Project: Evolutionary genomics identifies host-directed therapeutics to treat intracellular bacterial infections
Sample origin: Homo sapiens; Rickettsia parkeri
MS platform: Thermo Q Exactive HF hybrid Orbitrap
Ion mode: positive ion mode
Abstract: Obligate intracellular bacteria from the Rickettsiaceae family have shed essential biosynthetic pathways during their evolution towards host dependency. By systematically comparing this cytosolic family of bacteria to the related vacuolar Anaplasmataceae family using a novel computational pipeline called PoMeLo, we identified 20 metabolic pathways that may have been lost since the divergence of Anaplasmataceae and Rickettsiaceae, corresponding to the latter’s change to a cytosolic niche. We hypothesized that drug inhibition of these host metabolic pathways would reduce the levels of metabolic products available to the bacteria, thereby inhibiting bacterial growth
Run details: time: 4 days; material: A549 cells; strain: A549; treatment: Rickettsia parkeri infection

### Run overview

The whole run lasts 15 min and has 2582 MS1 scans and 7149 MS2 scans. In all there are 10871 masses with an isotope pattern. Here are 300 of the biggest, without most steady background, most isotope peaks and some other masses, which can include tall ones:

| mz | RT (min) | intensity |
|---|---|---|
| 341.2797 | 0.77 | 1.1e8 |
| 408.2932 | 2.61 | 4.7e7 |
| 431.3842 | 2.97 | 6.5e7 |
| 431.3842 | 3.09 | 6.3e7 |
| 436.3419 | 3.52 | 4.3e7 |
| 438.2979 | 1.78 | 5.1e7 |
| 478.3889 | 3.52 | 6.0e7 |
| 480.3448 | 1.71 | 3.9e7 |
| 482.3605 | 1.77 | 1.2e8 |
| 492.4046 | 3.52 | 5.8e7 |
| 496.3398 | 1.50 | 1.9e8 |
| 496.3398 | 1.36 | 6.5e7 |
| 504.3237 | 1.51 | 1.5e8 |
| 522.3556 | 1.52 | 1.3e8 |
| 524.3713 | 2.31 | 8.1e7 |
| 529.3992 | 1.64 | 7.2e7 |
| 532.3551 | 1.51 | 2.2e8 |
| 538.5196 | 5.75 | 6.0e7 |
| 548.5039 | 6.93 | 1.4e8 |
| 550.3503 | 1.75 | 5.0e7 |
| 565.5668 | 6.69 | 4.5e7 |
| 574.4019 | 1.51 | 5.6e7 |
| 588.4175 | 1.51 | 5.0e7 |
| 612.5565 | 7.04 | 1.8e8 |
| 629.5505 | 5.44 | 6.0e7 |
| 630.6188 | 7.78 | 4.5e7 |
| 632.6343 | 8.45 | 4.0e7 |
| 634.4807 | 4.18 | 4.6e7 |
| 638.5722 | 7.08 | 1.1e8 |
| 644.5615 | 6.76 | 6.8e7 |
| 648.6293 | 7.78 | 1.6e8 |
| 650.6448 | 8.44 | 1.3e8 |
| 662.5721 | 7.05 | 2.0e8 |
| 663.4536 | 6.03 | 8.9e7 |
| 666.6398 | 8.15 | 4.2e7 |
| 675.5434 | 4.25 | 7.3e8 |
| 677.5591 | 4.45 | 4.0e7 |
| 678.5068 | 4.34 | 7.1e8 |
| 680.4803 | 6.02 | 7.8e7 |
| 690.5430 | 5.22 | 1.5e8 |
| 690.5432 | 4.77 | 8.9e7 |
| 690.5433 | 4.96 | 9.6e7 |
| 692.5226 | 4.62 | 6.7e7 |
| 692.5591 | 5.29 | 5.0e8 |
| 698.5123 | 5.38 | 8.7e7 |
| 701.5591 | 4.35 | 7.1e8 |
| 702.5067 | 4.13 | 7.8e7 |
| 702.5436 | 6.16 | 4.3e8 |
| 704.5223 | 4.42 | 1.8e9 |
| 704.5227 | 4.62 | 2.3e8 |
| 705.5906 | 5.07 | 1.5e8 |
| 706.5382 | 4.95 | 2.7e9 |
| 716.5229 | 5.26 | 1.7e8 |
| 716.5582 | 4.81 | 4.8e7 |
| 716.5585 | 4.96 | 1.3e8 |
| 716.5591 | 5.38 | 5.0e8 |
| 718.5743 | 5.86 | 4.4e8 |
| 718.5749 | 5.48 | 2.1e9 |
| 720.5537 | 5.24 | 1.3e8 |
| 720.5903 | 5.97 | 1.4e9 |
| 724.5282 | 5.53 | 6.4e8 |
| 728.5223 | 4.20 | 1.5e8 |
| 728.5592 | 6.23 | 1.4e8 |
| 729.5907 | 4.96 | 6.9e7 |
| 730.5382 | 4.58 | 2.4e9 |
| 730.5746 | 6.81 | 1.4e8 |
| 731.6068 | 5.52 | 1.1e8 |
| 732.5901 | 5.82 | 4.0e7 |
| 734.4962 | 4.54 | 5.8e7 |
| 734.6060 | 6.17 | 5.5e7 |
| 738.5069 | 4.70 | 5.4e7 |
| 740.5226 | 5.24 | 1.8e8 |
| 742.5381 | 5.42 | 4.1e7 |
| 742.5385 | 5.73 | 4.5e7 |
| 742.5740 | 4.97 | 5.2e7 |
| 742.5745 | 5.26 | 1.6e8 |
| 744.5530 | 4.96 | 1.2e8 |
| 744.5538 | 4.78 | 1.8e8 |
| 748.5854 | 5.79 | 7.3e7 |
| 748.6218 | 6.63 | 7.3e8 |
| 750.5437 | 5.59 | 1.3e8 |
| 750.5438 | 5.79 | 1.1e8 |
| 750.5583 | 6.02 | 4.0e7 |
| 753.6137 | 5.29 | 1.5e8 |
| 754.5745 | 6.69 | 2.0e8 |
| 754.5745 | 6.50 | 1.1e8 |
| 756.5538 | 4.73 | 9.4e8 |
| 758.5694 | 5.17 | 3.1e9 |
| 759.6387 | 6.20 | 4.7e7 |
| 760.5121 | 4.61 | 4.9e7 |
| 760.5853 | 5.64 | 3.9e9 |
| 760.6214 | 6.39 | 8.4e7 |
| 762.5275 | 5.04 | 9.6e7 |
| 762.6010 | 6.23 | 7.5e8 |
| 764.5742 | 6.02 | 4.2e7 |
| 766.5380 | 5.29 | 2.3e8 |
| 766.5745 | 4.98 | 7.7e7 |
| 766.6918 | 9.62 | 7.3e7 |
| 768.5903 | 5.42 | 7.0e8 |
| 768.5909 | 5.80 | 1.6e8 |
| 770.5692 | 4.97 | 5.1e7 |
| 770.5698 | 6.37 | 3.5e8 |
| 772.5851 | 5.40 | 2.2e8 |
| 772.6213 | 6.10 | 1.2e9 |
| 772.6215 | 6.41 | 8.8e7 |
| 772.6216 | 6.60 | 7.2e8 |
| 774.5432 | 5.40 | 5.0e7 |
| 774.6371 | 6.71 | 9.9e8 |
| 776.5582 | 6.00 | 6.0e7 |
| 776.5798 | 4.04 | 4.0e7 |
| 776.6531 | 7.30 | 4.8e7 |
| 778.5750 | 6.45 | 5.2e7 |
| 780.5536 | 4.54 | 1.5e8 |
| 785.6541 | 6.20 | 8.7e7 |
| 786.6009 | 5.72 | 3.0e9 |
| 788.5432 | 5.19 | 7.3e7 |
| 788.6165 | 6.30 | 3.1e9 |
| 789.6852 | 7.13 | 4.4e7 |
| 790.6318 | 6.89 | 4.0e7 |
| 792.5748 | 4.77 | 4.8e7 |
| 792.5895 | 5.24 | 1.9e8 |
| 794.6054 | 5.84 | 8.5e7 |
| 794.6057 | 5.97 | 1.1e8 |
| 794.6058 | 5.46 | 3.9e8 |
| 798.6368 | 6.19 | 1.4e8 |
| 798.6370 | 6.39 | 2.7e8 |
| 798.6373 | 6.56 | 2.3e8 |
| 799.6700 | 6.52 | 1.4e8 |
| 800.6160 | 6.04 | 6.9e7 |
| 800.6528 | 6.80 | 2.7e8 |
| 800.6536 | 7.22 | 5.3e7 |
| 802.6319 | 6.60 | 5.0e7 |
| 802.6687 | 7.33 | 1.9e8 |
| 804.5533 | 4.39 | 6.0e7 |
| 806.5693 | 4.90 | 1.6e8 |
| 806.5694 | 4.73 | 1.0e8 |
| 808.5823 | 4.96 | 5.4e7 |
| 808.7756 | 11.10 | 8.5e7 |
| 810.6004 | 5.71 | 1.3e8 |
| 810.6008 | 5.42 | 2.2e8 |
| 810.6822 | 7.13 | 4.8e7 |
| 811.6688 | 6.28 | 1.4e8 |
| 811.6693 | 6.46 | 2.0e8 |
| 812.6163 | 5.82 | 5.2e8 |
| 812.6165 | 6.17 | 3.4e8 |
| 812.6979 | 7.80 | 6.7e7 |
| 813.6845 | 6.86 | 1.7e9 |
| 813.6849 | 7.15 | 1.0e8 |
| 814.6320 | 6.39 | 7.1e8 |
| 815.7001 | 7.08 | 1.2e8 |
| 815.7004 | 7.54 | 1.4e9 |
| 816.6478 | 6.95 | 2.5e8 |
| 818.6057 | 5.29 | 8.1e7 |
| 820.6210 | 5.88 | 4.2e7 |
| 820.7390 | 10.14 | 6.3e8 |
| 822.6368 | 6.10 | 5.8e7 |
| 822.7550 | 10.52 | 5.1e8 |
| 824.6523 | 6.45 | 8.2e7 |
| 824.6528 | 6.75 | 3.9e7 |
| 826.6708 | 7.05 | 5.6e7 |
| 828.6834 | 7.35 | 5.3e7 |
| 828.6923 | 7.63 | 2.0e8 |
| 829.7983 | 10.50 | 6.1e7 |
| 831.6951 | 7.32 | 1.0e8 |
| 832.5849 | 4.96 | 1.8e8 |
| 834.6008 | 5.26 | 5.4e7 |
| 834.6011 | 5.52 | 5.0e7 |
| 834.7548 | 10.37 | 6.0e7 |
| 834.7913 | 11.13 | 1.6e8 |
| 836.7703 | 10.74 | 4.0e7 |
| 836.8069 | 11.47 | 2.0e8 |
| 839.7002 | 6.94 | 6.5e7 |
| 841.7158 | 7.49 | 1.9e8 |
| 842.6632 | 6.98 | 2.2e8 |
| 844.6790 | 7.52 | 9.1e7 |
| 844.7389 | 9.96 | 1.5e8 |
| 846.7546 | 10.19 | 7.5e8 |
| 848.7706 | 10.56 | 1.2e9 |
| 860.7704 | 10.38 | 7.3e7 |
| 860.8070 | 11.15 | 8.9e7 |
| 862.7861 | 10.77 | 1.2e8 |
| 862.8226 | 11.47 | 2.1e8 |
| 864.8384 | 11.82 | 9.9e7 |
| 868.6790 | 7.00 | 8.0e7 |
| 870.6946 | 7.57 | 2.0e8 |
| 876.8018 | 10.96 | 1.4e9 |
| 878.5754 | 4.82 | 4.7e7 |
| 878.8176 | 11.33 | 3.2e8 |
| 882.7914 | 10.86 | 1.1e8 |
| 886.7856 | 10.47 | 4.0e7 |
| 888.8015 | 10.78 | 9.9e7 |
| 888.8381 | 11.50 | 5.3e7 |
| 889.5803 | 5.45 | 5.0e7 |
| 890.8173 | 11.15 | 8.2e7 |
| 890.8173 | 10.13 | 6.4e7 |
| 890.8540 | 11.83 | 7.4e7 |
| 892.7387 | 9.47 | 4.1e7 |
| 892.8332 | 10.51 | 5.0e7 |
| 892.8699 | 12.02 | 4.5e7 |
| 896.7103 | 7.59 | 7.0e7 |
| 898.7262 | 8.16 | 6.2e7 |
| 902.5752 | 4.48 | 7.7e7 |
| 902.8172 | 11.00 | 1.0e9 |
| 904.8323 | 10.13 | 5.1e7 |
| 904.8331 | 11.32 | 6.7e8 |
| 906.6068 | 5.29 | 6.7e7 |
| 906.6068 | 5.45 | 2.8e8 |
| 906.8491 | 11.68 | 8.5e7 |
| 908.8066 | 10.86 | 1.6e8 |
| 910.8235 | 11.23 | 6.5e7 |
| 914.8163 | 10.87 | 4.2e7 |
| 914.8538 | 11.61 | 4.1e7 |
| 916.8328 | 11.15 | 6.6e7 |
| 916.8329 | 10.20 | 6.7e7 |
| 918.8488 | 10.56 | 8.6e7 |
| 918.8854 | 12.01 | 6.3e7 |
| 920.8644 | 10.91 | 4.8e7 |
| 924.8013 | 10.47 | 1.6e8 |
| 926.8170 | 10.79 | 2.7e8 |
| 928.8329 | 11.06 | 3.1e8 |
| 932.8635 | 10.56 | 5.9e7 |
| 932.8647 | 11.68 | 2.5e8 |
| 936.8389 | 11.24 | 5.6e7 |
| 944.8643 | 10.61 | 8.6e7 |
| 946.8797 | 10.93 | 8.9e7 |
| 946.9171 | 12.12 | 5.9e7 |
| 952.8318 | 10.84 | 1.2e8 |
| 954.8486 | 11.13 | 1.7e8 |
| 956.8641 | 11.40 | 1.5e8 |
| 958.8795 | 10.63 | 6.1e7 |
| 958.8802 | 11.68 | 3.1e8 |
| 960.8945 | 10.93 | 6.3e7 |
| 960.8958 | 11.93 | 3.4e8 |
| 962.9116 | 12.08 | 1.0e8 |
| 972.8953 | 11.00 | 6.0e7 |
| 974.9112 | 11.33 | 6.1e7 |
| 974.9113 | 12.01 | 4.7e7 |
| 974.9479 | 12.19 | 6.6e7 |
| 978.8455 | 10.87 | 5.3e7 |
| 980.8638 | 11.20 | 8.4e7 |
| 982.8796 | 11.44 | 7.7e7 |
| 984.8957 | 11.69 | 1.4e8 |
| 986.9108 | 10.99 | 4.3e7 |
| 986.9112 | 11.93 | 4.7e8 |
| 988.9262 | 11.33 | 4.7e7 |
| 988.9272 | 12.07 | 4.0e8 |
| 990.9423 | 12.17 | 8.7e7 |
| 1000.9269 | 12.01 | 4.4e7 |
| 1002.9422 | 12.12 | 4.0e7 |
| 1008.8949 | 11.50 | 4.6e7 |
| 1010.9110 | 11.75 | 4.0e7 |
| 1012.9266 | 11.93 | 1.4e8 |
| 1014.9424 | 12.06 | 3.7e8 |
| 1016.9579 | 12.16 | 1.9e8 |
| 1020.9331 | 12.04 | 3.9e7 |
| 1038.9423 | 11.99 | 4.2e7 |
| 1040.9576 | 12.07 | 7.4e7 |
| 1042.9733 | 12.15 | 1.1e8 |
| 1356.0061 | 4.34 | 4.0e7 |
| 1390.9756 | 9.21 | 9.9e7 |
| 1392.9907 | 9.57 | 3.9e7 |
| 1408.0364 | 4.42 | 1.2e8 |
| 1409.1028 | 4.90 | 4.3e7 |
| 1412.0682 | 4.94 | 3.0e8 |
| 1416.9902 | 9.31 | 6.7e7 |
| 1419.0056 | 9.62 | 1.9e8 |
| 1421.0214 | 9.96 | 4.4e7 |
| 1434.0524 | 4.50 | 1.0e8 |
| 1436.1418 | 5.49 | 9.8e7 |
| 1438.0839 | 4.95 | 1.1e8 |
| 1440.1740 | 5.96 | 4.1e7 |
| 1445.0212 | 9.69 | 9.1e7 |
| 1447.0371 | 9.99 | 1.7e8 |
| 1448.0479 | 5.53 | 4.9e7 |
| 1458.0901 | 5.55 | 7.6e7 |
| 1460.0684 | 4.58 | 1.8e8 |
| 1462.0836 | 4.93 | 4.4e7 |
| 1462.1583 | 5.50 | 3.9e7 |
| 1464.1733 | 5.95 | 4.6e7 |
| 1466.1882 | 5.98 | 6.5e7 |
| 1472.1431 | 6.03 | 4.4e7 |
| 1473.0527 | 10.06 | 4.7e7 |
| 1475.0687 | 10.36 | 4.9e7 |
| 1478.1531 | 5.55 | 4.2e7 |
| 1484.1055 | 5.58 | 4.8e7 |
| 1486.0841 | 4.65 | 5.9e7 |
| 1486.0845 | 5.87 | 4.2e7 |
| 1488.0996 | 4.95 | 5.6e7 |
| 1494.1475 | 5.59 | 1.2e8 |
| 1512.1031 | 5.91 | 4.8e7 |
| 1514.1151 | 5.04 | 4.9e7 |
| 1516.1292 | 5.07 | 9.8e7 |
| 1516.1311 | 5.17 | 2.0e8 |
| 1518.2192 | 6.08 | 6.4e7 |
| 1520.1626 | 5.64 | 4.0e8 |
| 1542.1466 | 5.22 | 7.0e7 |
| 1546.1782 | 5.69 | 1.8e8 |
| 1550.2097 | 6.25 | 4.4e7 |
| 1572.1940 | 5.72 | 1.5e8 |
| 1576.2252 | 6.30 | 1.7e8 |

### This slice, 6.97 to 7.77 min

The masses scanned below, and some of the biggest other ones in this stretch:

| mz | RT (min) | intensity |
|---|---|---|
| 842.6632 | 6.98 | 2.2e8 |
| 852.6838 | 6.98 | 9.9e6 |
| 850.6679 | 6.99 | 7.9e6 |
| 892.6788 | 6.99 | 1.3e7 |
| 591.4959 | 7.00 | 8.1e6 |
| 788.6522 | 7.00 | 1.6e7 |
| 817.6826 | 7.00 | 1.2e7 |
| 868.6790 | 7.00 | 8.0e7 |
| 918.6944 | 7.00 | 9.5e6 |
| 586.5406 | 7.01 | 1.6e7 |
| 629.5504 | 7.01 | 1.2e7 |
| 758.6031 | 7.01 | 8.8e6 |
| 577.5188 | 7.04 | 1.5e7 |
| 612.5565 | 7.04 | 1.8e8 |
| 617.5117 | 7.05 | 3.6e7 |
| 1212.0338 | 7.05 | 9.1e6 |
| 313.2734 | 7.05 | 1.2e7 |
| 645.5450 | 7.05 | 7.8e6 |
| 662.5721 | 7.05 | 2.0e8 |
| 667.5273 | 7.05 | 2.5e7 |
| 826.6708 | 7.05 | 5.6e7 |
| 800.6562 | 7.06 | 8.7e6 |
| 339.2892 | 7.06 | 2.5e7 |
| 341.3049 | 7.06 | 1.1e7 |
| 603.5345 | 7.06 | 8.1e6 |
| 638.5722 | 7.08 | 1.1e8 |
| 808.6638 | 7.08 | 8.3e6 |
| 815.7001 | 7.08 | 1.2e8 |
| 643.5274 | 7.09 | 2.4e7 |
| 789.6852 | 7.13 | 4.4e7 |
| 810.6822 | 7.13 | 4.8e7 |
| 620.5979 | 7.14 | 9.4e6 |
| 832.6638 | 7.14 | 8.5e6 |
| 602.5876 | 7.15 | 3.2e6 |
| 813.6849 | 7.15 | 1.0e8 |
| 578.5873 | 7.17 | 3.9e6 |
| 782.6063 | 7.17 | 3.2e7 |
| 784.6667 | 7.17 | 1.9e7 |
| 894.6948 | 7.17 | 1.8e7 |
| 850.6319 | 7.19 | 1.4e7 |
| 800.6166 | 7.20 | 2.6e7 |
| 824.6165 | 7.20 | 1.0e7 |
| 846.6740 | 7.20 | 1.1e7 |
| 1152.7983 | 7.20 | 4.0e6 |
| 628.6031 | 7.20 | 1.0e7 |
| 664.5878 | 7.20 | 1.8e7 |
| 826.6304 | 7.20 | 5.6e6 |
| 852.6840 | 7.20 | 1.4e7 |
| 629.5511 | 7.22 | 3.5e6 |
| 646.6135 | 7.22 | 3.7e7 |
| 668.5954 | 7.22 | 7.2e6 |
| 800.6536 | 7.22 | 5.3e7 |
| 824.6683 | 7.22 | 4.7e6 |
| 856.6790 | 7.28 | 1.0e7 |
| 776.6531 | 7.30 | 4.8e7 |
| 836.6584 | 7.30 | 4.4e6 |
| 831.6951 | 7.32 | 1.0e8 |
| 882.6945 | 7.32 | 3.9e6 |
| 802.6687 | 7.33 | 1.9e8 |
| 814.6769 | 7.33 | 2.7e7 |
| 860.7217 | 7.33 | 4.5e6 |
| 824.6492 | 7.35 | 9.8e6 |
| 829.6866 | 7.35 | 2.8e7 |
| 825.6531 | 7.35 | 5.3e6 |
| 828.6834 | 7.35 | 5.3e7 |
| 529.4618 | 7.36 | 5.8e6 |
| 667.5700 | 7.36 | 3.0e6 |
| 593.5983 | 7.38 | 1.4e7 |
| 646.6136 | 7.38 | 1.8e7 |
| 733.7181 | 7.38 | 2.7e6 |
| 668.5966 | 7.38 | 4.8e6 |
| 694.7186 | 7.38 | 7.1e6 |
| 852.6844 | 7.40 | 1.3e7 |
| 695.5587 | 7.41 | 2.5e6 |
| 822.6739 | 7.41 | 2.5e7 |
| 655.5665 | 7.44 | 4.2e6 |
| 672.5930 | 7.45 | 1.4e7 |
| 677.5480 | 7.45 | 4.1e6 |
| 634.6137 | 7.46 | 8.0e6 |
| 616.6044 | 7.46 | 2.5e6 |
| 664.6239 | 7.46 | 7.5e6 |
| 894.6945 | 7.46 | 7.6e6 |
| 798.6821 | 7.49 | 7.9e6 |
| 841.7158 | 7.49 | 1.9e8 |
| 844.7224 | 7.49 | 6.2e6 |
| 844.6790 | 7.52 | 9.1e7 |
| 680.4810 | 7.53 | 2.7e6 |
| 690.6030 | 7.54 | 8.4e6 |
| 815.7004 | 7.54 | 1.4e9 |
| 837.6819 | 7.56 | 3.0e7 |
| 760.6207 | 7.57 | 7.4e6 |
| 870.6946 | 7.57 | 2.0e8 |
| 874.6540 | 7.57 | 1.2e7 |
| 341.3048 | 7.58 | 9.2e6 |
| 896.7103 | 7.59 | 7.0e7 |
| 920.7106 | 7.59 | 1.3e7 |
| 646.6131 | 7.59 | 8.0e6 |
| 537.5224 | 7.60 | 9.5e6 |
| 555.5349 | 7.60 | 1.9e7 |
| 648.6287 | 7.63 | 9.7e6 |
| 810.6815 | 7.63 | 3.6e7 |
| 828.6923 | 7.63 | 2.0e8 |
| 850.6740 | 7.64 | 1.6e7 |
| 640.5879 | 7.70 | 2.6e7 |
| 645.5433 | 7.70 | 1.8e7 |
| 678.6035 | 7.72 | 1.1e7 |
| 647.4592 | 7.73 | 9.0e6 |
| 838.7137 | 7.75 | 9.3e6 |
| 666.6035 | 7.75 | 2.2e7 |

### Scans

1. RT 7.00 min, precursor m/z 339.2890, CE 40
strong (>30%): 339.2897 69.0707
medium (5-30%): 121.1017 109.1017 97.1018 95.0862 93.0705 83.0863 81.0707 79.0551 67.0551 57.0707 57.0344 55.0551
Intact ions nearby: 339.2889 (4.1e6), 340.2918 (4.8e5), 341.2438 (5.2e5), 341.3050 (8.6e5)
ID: Ion formula C21H39O3+; adduct and structure open. May be an in-source fragment. Confidence 1.00.
Assigned peaks: 339.2897: C21H39O3+ precursor | 121.1017: C9H13+ | 109.1017: C8H13+ | 97.1018: C7H13+ | 95.0862: C7H11+ | 93.0705: C7H9+ | 83.0863: C6H11+ | 81.0707: C6H9+ | 79.0551: C6H7+ | 69.0707: C5H9+ | 67.0551: C5H7+ | 57.0707: C4H9+ | 57.0344: C3H5O+ | 55.0551: C4H7+

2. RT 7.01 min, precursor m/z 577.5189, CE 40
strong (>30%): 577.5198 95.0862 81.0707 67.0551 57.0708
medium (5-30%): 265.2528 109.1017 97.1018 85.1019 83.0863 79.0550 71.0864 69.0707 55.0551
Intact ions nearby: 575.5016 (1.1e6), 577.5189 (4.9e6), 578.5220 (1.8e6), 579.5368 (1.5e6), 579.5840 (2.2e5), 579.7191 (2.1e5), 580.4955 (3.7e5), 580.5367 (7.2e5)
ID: Ion formula C37H69O4+; adduct and structure open. Confidence 1.00.
Assigned peaks: 577.5198: C37H69O4+ precursor | 109.1017: C8H13+ | 97.1018: C7H13+ | 95.0862: C7H11+ | 85.1019: C6H13+ | 83.0863: C6H11+ | 81.0707: C6H9+ | 79.0550: C6H7+ | 71.0864: C5H11+ | 69.0707: C5H9+ | 67.0551: C5H7+ | 57.0708: C4H9+ | 55.0551: C4H7+

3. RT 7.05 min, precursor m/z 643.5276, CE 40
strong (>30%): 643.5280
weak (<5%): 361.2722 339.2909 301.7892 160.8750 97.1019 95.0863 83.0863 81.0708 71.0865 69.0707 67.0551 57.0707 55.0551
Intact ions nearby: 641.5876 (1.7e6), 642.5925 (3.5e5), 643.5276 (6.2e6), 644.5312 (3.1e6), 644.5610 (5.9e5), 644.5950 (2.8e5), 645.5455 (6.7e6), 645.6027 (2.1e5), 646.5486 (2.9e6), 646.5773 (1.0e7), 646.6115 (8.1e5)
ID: Best ion formula, uncertain: C39H72NaO5+.
Assigned peaks: 643.5280: C39H72NaO5+ precursor | 339.2909: C21H39O3+ | 97.1019: C7H13+ | 95.0863: C7H11+ | 83.0863: C6H11+ | 81.0708: C6H9+ | 71.0865: C5H11+ | 69.0707: C5H9+ | 67.0551: C5H7+ | 57.0707: C4H9+ | 55.0551: C4H7+

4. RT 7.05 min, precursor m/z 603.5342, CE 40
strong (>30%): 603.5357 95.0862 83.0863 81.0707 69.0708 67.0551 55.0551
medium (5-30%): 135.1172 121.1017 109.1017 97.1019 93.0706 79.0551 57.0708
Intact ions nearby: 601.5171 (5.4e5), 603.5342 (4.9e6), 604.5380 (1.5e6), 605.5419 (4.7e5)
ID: Ion C39H71O4+, likely [M+H-H2O]+ of C39H72O5; structure open. Confidence 0.95.
Assigned peaks: 603.5357: C39H71O4+ precursor | 135.1172: C10H15+ | 121.1017: C9H13+ | 109.1017: C8H13+ | 97.1019: C7H13+ | 95.0862: C7H11+ | 93.0706: C7H9+ | 83.0863: C6H11+ | 81.0707: C6H9+ | 79.0551: C6H7+ | 69.0708: C5H9+ | 67.0551: C5H7+ | 57.0708: C4H9+ | 55.0551: C4H7+

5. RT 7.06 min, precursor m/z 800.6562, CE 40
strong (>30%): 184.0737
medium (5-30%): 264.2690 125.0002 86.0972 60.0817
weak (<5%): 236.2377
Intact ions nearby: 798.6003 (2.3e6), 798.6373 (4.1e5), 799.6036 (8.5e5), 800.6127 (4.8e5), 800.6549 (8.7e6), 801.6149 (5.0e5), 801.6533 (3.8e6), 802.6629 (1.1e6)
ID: [M+H]+ of PC O-38:2, C46H90NO7P (rule-based lipid annotation). Only the total of carbons and double bonds is known.
Assigned peaks: 184.0737: C5H15NO4P+ | 125.0002: C2H6O4P+ | 86.0972: C5H12N+ | 60.0817: C3H10N+

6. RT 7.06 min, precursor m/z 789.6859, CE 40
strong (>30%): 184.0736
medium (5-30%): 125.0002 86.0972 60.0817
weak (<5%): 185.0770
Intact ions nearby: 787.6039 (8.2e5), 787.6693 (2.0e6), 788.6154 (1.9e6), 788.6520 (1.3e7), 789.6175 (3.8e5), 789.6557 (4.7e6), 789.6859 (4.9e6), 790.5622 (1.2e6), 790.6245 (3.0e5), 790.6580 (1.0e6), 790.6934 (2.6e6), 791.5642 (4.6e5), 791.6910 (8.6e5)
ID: Ion C45H94N2O6P+, likely [M+H]+ of C45H93N2O6P; structure open. Confidence 0.96. Class: Sphingolipids.
Assigned peaks: 184.0736: C5H15NO4P+ | 125.0002: C2H6O4P+ | 86.0972: C5H12N+ | 60.0817: C3H10N+

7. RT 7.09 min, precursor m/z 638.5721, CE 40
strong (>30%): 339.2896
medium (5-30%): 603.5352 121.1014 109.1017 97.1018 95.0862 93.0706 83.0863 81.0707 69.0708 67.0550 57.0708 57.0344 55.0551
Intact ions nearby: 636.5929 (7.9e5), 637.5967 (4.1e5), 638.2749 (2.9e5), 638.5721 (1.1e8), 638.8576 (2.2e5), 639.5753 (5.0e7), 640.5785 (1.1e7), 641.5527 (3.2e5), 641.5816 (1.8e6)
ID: Level 3: DG 18:1_18:1 | C39H72O5 | [M+NH4]+.
Assigned peaks: 121.1014: C9H13+ | 109.1017: C8H13+ | 97.1018: C7H13+ | 95.0862: C7H11+ | 93.0706: C7H9+ | 83.0863: C6H11+ | 81.0707: C6H9+ | 69.0708: C5H9+ | 67.0550: C5H7+ | 57.0708: C4H9+ | 57.0344: C3H5O+ | 55.0551: C4H7+

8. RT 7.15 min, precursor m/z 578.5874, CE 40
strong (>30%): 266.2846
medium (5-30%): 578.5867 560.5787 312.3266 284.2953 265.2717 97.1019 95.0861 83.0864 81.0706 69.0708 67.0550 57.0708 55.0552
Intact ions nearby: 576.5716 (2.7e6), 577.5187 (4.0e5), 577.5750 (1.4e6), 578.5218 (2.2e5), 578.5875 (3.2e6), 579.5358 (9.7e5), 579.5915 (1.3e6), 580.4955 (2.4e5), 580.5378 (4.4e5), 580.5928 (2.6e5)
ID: Ion C38H76NO2+, likely [M+H]+ of C38H75NO2; structure open.

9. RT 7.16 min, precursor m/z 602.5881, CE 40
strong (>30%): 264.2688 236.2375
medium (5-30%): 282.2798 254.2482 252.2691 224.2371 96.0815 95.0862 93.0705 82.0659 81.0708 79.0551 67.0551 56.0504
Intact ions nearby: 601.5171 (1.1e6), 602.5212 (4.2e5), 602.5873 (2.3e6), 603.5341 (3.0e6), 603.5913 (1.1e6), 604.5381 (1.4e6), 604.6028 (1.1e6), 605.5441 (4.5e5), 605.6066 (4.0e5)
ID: Ion formula C40H76NO2+; adduct and structure open.

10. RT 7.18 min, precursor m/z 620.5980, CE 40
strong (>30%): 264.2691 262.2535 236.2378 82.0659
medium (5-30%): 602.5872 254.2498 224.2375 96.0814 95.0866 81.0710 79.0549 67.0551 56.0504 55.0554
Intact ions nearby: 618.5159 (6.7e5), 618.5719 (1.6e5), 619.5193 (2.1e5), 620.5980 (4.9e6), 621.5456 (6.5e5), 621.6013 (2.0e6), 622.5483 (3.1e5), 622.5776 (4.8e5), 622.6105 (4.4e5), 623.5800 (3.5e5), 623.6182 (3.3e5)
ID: ceramide; Cer 40:2;O2; C40H77NO3; [M+H]+. Only the total of carbons and double bonds is known.
Assigned peaks: 254.2498: C16H32NO+ | 236.2378: C16H30N+ | 96.0814: C6H10N+ | 95.0866: C7H11+ | 82.0659: C5H8N+ | 81.0710: C6H9+ | 79.0549: C6H7+ | 67.0551: C5H7+ | 56.0504: C3H6N+ | 55.0554: C4H7+

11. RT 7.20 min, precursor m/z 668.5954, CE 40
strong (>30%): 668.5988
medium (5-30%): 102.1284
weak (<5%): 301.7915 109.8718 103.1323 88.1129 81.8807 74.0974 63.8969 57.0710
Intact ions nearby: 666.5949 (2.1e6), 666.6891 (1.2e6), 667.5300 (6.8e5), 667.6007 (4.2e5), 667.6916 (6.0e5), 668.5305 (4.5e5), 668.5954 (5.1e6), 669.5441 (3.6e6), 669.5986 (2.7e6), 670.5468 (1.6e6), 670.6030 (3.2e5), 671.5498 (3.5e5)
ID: [M+Na]+ of Cer 42:3;O2, C42H79NO3. This ion alone may not settle the call. Confidence 0.92.
Assigned peaks: 668.5988: C42H79NNaO3+ precursor | 102.1284: C6H16N+ | 88.1129: C5H14N+ | 74.0974: C4H12N+ | 57.0710: C4H9+

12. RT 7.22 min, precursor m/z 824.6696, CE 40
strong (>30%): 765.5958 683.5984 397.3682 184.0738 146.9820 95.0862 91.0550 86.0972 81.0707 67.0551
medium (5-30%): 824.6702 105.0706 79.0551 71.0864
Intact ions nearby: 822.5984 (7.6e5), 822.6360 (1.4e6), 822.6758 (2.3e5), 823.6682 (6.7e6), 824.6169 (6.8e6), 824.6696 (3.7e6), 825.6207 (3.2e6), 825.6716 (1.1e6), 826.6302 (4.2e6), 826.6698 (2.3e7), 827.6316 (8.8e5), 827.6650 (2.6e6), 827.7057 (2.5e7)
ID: Ion formula C46H93N2NaO6P+; adduct and structure open. Confidence 0.96. Class: Sphingolipids. The selected precursor is its M+1 isotope peak. The spectrum may be mixed.

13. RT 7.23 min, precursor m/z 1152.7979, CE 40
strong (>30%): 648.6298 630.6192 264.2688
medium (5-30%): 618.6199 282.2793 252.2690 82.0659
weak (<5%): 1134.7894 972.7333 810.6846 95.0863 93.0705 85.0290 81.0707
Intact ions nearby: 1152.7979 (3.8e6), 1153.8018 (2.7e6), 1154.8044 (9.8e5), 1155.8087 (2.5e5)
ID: Ion C60H114NO19+, likely [M+H]+ of C60H113NO19; structure open.

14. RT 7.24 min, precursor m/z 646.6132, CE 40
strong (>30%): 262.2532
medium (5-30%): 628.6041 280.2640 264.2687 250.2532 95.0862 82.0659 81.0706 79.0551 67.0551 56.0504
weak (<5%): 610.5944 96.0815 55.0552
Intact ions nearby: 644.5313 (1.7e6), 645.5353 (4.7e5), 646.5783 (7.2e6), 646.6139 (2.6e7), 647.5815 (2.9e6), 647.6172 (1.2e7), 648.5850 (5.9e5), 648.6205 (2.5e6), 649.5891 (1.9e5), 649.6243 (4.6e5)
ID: Comes out with scan 11, and the two masses fit one molecule, C42H79NO3, as [M+Na]+ there and [M+H]+ here. So this ion is probably C42H80NO3+.

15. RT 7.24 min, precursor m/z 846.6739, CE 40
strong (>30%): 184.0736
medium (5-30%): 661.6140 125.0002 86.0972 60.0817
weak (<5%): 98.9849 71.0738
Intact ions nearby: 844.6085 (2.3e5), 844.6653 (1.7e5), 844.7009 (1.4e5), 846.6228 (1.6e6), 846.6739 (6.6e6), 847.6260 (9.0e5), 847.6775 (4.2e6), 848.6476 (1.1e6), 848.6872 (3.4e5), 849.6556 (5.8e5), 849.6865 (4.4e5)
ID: Best ion formula, uncertain: C49H94NNaO6P+. This ion alone may not settle the call. Confidence 0.52.
Assigned peaks: 86.0972: C5H12N+ | 60.0817: C3H10N+

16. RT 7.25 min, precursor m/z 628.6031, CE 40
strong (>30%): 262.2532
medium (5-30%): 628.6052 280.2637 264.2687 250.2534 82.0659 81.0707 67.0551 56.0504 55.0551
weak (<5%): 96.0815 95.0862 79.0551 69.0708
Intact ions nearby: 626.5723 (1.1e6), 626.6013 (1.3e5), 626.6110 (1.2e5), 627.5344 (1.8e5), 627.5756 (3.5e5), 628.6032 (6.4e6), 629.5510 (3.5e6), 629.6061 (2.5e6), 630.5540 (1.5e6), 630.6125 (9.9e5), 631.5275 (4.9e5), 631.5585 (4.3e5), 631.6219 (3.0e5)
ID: Ion formula C42H78NO2+; adduct and structure open.

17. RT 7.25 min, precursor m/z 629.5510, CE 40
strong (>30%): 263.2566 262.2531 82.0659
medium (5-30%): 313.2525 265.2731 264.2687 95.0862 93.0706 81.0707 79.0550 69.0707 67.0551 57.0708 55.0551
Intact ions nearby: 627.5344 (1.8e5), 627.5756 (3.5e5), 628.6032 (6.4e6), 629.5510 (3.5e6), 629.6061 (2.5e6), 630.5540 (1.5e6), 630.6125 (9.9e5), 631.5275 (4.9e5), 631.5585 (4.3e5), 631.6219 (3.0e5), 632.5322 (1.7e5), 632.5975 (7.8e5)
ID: Low-mass fragments fit 95.0862 C7H11+, 93.0706 C7H9+, 82.0659 C5H8N+, 81.0707 C6H9+, 79.0550 C6H7+, 69.0707 C5H9+, 67.0551 C5H7+. No formula scored well. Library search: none.

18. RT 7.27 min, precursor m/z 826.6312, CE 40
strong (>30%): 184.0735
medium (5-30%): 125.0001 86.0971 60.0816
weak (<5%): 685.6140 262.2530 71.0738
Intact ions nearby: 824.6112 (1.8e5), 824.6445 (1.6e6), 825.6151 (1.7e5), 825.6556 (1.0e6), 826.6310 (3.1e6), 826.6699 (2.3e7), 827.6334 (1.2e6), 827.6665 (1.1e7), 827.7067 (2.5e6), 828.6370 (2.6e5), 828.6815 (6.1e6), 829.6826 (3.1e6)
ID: Best ion formula, uncertain: C47H89NO8P+. The spectrum may be mixed.
Assigned peaks: 125.0001: C2H6O4P+ | 86.0971: C5H12N+ | 60.0816: C3H10N+

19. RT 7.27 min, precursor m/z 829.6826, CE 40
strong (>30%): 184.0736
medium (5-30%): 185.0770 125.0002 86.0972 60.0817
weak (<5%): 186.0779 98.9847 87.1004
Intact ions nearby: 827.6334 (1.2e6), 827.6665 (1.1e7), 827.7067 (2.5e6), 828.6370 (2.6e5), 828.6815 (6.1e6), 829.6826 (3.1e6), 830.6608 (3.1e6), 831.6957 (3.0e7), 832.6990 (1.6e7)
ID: Best ion formula, uncertain: C47H94N2O7P+. Confidence 0.64.
Assigned peaks: 184.0736: C5H15NO4P+ | 125.0002: C2H6O4P+ | 86.0972: C5H12N+ | 60.0817: C3H10N+

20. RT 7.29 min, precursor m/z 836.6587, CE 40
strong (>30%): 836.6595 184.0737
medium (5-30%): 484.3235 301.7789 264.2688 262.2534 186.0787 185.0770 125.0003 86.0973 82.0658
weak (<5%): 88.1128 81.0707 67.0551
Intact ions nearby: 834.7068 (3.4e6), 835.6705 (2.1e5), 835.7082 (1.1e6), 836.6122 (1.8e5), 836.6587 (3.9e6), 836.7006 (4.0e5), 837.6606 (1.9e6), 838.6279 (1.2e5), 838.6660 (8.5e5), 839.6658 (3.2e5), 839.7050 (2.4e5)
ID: Low-mass fragments fit 88.1128 C5H14N+, 86.0973 C5H12N+, 82.0658 C5H8N+, 81.0707 C6H9+, 67.0551 C5H7+. No formula scored well. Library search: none.

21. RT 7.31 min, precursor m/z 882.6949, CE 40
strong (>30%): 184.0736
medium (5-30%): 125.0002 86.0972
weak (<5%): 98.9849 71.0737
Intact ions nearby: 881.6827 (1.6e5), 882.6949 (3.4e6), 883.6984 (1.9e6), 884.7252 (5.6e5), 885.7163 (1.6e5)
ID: Best ion formula, uncertain: C51H97NO8P+. Confidence 0.84. Class: Glycerophospholipids.
Assigned peaks: 184.0736: C5H15NO4P+ | 125.0002: C2H6O4P+ | 86.0972: C5H12N+

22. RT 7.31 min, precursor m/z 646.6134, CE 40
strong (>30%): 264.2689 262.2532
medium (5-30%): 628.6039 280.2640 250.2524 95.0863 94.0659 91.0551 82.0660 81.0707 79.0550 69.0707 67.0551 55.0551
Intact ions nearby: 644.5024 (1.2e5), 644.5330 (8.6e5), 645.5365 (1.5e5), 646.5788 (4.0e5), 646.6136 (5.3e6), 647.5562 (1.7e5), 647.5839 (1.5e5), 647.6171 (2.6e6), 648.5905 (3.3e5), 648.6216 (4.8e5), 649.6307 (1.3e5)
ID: Level 3: Cer 42:3;O2 | C42H79NO3 | [M+H]+.
Assigned peaks: 95.0863: C7H11+ | 94.0659: C6H8N+ | 91.0551: C7H7+ | 82.0660: C5H8N+ | 81.0707: C6H9+ | 79.0550: C6H7+ | 69.0707: C5H9+ | 67.0551: C5H7+ | 55.0551: C4H7+

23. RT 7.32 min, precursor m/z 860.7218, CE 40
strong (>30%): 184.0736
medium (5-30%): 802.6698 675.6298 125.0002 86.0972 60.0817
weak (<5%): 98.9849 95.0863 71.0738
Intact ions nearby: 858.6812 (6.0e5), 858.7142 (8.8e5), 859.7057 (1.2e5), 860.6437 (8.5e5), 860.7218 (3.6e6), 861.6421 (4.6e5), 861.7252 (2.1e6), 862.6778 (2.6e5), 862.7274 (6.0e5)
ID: Low-mass fragments fit 86.0972 C5H12N+, 60.0817 C3H10N+. No formula scored well. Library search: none.

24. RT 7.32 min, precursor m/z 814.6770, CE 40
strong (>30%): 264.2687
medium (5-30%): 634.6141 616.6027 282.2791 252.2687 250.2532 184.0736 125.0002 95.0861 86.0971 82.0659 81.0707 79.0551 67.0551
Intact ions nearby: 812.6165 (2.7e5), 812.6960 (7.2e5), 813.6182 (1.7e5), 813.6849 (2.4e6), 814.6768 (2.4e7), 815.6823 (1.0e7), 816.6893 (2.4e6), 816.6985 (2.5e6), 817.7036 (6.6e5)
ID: Ion formula C47H92NO9+; adduct and structure open.

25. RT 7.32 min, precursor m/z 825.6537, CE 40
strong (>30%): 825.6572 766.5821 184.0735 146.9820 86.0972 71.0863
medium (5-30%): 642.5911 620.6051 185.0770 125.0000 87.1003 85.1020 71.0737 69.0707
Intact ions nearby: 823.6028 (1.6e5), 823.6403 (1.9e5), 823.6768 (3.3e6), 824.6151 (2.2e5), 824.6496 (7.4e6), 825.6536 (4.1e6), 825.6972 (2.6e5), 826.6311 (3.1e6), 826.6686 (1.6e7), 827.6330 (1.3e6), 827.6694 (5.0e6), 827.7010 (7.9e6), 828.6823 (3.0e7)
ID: Probably PC O-40:4, C48H90NO7P, as [M+H]+. The selected precursor is its M+1 isotope peak. Confidence 0.84.

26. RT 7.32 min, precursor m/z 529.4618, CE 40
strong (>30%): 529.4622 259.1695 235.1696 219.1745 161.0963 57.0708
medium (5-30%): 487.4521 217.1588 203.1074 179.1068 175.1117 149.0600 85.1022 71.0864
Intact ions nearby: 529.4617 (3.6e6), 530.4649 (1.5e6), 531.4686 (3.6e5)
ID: Best ion formula, uncertain: C35H61O3+. Confidence 0.69.
Assigned peaks: 529.4622: C35H61O3+ precursor | 203.1074: C13H15O2+ | 161.0963: C11H13O+ | 149.0600: C9H9O2+ | 85.1022: C6H13+ | 71.0864: C5H11+ | 57.0708: C4H9+

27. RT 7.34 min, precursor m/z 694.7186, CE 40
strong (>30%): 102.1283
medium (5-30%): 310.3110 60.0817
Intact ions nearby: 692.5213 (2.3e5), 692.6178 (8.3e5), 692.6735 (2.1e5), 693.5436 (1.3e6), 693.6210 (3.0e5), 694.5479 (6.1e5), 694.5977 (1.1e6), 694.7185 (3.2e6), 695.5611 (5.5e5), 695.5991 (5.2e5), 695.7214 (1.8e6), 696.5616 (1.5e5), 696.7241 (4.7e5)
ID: Low-mass fragments fit 102.1283 C6H16N+, 60.0817 C3H10N+. Ranked ion formulas (unconfirmed): C44H92N3O2+, score 0.45. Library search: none.

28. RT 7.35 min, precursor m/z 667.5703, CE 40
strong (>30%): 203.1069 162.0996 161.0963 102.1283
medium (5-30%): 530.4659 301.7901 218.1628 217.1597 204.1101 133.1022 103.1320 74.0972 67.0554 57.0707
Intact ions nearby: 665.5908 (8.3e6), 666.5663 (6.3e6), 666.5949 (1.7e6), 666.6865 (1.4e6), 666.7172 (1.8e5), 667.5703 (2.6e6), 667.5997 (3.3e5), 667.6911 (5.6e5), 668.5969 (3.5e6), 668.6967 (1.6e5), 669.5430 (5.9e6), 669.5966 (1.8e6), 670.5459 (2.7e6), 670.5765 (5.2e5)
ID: Low-mass fragments fit 133.1022 C10H13+, 102.1283 C6H16N+, 74.0972 C4H12N+, 57.0707 C4H9+. No formula scored well. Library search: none.

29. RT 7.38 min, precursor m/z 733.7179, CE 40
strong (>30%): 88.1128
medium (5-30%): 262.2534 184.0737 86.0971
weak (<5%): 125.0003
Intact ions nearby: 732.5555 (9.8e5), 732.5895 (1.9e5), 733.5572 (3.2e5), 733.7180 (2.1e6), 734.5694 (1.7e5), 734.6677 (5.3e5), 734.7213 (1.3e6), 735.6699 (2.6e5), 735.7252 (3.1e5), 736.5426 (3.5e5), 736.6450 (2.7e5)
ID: Ranked ion formulas (unconfirmed): C47H93N2O3+, score 0.63. If right, neutral C47H92N2O3, [M+H]+. Under C47H93N2O3+: assigned ions: 88.1128 C5H14N+, 86.0971 C5H12N+. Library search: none.

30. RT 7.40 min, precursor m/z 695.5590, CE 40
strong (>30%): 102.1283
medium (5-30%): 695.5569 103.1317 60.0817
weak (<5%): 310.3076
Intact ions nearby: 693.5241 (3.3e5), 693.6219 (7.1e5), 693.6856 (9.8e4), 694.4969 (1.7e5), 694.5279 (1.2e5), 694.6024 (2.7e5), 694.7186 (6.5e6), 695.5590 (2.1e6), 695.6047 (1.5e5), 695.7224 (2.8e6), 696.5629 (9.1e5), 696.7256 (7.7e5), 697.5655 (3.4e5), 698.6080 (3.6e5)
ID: Ion formula C43H76NaO5+; adduct and structure open. This ion alone may not settle the call. Much of the strong signal is not assigned to this ion. The spectrum may be mixed.

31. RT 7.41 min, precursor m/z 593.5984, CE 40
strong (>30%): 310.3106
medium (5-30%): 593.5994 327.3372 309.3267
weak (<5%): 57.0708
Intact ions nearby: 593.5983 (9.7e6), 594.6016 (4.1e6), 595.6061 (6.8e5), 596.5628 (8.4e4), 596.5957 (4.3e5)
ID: Best ion formula, uncertain: C38H77N2O2+. This spectrum alone may not be enough to confirm it.

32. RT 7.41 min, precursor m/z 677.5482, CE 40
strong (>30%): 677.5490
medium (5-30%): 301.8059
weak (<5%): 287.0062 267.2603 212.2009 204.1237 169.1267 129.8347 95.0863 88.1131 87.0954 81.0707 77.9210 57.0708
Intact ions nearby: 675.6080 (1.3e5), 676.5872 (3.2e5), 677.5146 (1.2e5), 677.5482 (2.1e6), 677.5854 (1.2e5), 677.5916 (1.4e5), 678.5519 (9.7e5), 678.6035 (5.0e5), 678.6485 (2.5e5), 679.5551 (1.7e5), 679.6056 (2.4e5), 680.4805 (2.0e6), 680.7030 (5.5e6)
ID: Best ion formula, uncertain: C43H74NaO4+. This ion alone may not settle the call.

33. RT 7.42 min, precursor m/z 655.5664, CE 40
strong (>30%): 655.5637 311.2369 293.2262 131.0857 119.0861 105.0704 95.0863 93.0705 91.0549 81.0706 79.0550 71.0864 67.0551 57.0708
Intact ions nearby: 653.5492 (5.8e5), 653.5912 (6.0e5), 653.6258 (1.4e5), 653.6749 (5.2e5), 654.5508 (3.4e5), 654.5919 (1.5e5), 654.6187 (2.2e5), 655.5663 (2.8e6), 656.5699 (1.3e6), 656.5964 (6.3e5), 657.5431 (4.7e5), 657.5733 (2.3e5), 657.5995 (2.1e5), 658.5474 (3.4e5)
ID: Elutes with scan 32, and the two masses fit one molecule, C43H74O4, as [M+Na]+ there and [M+H]+ here. Going by this scan only: Low-mass fragments fit 119.0861 C9H11+, 105.0704 C8H9+, 95.0863 C7H11+, 93.0705 C7H9+, 91.0549 C7H7+, 81.0706 C6H9+, 79.0550 C6H7+, 71.0864 C5H11+, 67.0551 C5H7+. No formula scored well. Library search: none.

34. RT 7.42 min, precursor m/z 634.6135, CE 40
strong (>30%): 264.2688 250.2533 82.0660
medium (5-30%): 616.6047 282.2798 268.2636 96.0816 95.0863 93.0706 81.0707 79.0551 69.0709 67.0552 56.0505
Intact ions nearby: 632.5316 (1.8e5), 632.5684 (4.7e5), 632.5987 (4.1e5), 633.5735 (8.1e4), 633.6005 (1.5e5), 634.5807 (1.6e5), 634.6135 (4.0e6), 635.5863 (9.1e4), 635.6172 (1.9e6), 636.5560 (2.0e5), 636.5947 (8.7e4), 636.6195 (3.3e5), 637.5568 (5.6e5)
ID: Lipid: Cer 41:2;O2 (C41H79NO3, [M+H]+). Only the total of carbons and double bonds is known.
Assigned peaks: 616.6047: C41H78NO2+ (H2O lost) | 96.0816: C6H10N+ | 95.0863: C7H11+ | 93.0706: C7H9+ | 82.0660: C5H8N+ | 81.0707: C6H9+ | 79.0551: C6H7+ | 69.0709: C5H9+ | 67.0552: C5H7+ | 56.0505: C3H6N+

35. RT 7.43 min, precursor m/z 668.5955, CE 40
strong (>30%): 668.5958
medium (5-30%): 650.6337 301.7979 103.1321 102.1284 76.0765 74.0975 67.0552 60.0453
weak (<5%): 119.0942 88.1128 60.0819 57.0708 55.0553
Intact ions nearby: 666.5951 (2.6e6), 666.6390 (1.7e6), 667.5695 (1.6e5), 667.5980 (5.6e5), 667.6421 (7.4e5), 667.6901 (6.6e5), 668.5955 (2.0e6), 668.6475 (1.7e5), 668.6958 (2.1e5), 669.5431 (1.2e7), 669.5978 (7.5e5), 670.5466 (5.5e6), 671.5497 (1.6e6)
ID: Appears at about the same time as scan 22, and together they fit one molecule, C42H79NO3, as [M+H]+ there and [M+Na]+ here. [M+Na]+ of Cer 42:3;O2, C42H79NO3. This ion alone may not settle the call. Confidence 0.91.
Assigned peaks: 668.5958: C42H79NNaO3+ precursor | 102.1284: C6H16N+ | 88.1128: C5H14N+ | 76.0765: C3H10NO+ | 74.0975: C4H12N+ | 67.0552: C5H7+ | 60.0819: C3H10N+ | 60.0453: C2H6NO+ | 57.0708: C4H9+ | 55.0553: C4H7+

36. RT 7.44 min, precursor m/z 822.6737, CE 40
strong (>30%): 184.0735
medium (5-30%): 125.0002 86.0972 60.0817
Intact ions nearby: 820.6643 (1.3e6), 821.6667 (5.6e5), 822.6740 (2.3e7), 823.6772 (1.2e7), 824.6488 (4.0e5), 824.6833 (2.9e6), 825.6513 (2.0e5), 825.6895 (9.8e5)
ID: Low-mass fragments fit 86.0972 C5H12N+, 60.0817 C3H10N+. No formula scored well. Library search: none.

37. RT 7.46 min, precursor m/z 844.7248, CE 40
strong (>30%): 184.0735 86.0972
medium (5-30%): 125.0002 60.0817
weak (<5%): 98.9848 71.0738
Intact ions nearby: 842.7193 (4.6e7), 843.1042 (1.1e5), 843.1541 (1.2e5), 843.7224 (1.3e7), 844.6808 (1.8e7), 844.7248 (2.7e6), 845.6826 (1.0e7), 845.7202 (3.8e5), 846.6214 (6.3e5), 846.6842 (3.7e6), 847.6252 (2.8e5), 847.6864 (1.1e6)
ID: Best ion formula, uncertain: C48H99N3O6P+. This ion alone may not settle the call. Confidence 0.79. The spectrum may be mixed.
Assigned peaks: 125.0002: C2H6O4P+ | 86.0972: C5H12N+ | 60.0817: C3H10N+

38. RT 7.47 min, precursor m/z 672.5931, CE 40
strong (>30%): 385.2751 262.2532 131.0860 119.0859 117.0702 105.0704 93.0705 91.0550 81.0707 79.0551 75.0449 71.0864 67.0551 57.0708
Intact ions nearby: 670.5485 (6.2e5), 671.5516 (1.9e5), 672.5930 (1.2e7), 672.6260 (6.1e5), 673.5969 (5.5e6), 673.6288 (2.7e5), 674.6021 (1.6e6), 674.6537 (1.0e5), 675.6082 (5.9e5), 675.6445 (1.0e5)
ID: Elutes with scan 32, and together they fit one molecule, C43H74O4, as [M+Na]+ there and [M+NH4]+ here. So this ion is probably C43H78NO4+.
Assigned peaks: 131.0860: C10H11+ | 119.0859: C9H11+ | 117.0702: C9H9+ | 105.0704: C8H9+ | 93.0705: C7H9+ | 91.0550: C7H7+ | 81.0707: C6H9+ | 79.0551: C6H7+ | 75.0449: C3H7O2+ | 71.0864: C5H11+ | 67.0551: C5H7+ | 57.0708: C4H9+

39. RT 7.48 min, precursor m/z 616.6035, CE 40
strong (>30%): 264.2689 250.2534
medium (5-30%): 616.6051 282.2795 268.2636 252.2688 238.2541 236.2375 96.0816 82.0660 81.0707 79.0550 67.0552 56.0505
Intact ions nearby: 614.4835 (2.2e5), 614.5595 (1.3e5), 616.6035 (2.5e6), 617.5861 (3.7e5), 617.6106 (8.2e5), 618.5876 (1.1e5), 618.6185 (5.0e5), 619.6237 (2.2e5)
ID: Comes out with scan 34, and together they fit one molecule, C41H79NO3, as [M+H]+ there and [M+H-H2O]+ here. That would make the ion C41H78NO2+.

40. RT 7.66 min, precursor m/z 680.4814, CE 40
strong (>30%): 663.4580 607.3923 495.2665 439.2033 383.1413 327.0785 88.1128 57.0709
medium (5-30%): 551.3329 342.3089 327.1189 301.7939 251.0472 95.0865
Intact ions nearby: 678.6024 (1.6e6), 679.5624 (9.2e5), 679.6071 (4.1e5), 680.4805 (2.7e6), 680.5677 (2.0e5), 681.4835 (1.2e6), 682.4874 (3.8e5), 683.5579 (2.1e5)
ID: Best ion formula, uncertain: C42H67NO4P+.

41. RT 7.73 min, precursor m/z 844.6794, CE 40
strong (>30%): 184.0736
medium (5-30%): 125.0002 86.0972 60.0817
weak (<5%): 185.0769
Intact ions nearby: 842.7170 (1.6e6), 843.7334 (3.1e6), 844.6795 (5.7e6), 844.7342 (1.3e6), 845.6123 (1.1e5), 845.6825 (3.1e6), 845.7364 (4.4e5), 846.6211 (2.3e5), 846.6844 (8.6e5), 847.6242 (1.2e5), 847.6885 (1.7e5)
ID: Lipid: PC 40:1 (C48H94NO8P, [M+H]+).
Assigned peaks: 184.0736: C5H15NO4P+ | 125.0002: C2H6O4P+ | 86.0972: C5H12N+ | 60.0817: C3H10N+

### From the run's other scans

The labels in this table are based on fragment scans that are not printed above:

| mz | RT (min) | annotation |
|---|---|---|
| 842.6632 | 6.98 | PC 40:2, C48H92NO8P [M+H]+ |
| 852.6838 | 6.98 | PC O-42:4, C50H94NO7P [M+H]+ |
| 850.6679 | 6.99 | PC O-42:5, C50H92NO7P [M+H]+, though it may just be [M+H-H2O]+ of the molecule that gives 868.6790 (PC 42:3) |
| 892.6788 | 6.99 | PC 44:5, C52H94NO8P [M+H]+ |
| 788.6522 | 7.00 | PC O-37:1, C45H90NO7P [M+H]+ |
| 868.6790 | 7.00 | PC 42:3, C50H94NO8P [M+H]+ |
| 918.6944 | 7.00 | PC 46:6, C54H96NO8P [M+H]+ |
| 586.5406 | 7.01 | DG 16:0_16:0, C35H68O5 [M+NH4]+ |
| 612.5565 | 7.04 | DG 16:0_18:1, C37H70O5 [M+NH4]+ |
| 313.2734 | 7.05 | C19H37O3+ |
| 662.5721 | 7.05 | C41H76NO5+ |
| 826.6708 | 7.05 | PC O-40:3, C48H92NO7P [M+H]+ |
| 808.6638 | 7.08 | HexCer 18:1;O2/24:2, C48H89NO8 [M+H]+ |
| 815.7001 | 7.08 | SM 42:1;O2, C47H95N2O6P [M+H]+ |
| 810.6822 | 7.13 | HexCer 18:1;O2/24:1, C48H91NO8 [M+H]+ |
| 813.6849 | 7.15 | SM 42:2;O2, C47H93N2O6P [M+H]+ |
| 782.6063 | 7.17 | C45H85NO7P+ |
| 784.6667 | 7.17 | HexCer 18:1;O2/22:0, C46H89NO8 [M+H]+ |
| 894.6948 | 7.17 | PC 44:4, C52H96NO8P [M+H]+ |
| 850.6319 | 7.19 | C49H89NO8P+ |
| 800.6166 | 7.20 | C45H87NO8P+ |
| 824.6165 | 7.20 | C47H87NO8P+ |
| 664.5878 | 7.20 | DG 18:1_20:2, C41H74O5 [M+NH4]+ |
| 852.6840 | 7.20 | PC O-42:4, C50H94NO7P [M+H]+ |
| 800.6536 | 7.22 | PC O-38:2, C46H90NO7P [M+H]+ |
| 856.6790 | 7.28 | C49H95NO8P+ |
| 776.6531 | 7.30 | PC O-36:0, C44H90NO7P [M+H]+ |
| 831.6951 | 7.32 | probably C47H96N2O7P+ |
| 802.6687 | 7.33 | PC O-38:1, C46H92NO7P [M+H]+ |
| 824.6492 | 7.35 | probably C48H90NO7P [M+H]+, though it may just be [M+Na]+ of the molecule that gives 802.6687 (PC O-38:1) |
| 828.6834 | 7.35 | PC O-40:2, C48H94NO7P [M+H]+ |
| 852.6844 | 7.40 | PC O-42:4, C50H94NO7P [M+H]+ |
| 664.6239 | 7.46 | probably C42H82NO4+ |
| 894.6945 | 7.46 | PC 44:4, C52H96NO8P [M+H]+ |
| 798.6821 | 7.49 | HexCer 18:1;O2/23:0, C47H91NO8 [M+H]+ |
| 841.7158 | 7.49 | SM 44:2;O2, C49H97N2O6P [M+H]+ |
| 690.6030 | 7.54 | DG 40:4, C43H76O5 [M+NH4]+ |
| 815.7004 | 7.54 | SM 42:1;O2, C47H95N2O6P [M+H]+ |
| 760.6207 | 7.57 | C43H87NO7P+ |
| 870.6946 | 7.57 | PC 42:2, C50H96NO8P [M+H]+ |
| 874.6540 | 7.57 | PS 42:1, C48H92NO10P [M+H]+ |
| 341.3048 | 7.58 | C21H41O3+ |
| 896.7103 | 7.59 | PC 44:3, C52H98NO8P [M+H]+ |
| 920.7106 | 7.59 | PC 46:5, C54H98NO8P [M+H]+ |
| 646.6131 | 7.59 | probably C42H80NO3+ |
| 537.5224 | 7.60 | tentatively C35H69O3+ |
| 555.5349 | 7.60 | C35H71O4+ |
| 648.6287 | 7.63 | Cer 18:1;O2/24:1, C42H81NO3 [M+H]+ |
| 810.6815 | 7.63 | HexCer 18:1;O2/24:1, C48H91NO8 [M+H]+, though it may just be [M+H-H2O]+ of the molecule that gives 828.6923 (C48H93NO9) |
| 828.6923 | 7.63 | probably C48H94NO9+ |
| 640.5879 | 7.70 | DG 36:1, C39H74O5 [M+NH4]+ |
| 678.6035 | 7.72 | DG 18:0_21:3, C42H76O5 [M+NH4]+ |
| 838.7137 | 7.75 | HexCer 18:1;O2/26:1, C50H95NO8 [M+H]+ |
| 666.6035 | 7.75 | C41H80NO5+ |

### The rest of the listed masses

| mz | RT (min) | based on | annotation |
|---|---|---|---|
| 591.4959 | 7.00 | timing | probably [M+Na]+ of the molecule that gives 586.5406 (DG 16:0_16:0) |
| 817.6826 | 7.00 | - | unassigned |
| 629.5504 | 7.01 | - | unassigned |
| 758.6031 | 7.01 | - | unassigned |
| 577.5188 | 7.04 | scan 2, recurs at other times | C37H69O4+ (perhaps background, or a peak's tail) |
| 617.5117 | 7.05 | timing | probably [M+Na]+ of the molecule that gives 612.5565 (DG 16:0_18:1) |
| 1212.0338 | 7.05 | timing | probably [2M+Na]+ of the molecule that gives 612.5565 (DG 16:0_18:1) |
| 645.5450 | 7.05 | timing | probably [M+H]+ of the molecule that gives 662.5721 (C41H72O5) |
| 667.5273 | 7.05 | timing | probably [M+Na]+ of the molecule that gives 662.5721 (C41H72O5) |
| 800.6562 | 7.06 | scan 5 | PC O-38:2, C46H90NO7P [M+H]+ |
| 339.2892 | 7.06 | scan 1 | C21H39O3+ |
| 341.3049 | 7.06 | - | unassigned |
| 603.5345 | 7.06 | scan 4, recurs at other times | probably C39H72O5 [M+H-H2O]+ (perhaps background, or a peak's tail) |
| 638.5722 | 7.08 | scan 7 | DG 18:1_18:1, C39H72O5 [M+NH4]+ |
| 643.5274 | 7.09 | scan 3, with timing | probably [M+Na]+ of the molecule that gives 638.5722 (DG 18:1_18:1) |
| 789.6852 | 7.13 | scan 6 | probably C45H93N2O6P [M+H]+ |
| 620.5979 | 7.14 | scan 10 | Cer 40:2;O2, C40H77NO3 [M+H]+ |
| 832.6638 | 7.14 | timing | probably [M+Na]+ of the molecule that gives 810.6822 (HexCer 18:1;O2/24:1) |
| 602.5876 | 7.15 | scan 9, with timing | probably [M+H-H2O]+ of the molecule that gives 620.5979 (Cer 40:2;O2) |
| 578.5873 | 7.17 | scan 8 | probably C38H75NO2 [M+H]+ |
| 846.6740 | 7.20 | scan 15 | tentatively C49H94NNaO6P+ |
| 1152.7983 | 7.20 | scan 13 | probably C60H113NO19 [M+H]+ |
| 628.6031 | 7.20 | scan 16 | probably C42H78NO2+ |
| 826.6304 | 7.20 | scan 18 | tentatively C47H89NO8P+ (the spectrum may be mixed) |
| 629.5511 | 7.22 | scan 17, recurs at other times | unassigned (perhaps background, or a peak's tail) |
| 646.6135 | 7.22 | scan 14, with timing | probably [M+H]+ of the molecule that gives 668.5954 (likely Cer 42:3;O2) |
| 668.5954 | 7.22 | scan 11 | likely Cer 42:3;O2, C42H79NO3 [M+Na]+ |
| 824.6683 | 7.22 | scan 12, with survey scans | probably an isotope peak of 823.6683 |
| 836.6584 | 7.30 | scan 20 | unassigned |
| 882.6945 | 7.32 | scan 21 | tentatively C51H97NO8P+ |
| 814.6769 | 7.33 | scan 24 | probably C47H92NO9+ |
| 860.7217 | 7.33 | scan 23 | unassigned |
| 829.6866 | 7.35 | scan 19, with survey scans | probably an isotope peak of 828.6834, and not the ion that its scan alone suggests |
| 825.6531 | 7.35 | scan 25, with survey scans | probably an isotope peak of 824.6492 |
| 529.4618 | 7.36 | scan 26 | tentatively C35H61O3+ |
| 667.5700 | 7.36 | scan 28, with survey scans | probably an isotope peak of 666.5666 |
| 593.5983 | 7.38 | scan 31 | tentatively C38H77N2O2+ |
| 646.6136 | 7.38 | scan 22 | Cer 42:3;O2, C42H79NO3 [M+H]+ |
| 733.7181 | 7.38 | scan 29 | unassigned |
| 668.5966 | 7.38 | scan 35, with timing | probably [M+Na]+ of the molecule that gives 646.6136 (Cer 42:3;O2) |
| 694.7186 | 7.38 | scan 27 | unassigned |
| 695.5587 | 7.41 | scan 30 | probably C43H76NaO5+ (the spectrum may be mixed) |
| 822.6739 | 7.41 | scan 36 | unassigned |
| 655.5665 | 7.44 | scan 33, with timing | probably [M+H]+ of the molecule that gives 672.5930 (tentatively C43H74O4) |
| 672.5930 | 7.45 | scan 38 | tentatively C43H78NO4+, which with 655.5665 and 677.5480 fits [M+NH4]+ of C43H74O4 |
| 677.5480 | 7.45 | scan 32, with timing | probably [M+Na]+ of the molecule that gives 672.5930 (tentatively C43H74O4) |
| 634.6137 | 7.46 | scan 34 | Cer 41:2;O2, C41H79NO3 [M+H]+ |
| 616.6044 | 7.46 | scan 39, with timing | probably [M+H-H2O]+ of the molecule that gives 634.6137 (Cer 41:2;O2) |
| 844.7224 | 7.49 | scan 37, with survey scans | probably an isotope peak of 841.7158, and not the ion that its scan alone suggests |
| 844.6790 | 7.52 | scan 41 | PC 40:1, C48H94NO8P [M+H]+ |
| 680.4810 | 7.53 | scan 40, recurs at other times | tentatively C42H67NO4P+ (perhaps background, or a peak's tail) |
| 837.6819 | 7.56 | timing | probably [M+Na]+ of the molecule that gives 815.7004 (SM 42:1;O2) |
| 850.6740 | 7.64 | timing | probably [M+Na]+ of the molecule that gives 828.6923 (C48H93NO9) |
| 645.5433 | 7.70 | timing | probably [M+Na]+ of the molecule that gives 640.5879 (DG 36:1) |
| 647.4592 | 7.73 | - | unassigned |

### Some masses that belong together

- At 7.01 min, 2 masses probably come from one molecule, DG 16:0_16:0 (C35H68O5): 586.5406 [M+NH4]+ and 591.4959 [M+Na]+.
- At 7.04 min, 3 masses probably come from one molecule, DG 16:0_18:1 (C37H70O5): 612.5565 [M+NH4]+, 617.5117 [M+Na]+ and 1212.0338 [2M+Na]+.
- At 7.05 min, 3 masses probably come from one molecule, C41H72O5: 662.5721 [M+NH4]+, 645.5450 [M+H]+ and 667.5273 [M+Na]+.
- At 7.08 min, 2 masses probably come from one molecule, DG 18:1_18:1 (C39H72O5): 638.5722 [M+NH4]+ and 643.5274 [M+Na]+.
- At 7.13 min, 2 masses probably come from one molecule, HexCer 18:1;O2/24:1 (C48H91NO8): 810.6822 [M+H]+ and 832.6638 [M+Na]+.
- At 7.14 min, 2 masses probably come from one molecule, Cer 40:2;O2 (C40H77NO3): 620.5979 [M+H]+ and 602.5876 [M+H-H2O]+.
- At 7.22 min, 2 masses probably come from one molecule, likely Cer 42:3;O2 (C42H79NO3): 668.5954 [M+Na]+ and 646.6135 [M+H]+.
- At 7.38 min, 2 masses probably come from one molecule, Cer 42:3;O2 (C42H79NO3): 646.6136 [M+H]+ and 668.5966 [M+Na]+.
- At 7.45 min, 3 masses probably come from one molecule, C43H74O4: 672.5930 [M+NH4]+, 655.5665 [M+H]+ and 677.5480 [M+Na]+.
- At 7.46 min, 2 masses probably come from one molecule, Cer 41:2;O2 (C41H79NO3): 634.6137 [M+H]+ and 616.6044 [M+H-H2O]+.
- At 7.54 min, 2 masses probably come from one molecule, SM 42:1;O2 (C47H95N2O6P): 815.7004 [M+H]+ and 837.6819 [M+Na]+.
- At 7.63 min, 2 masses probably come from one molecule, C48H93NO9: 828.6923 [M+H]+ and 850.6740 [M+Na]+.
- At 7.70 min, 2 masses probably come from one molecule, DG 36:1 (C39H74O5): 640.5879 [M+NH4]+ and 645.5433 [M+Na]+.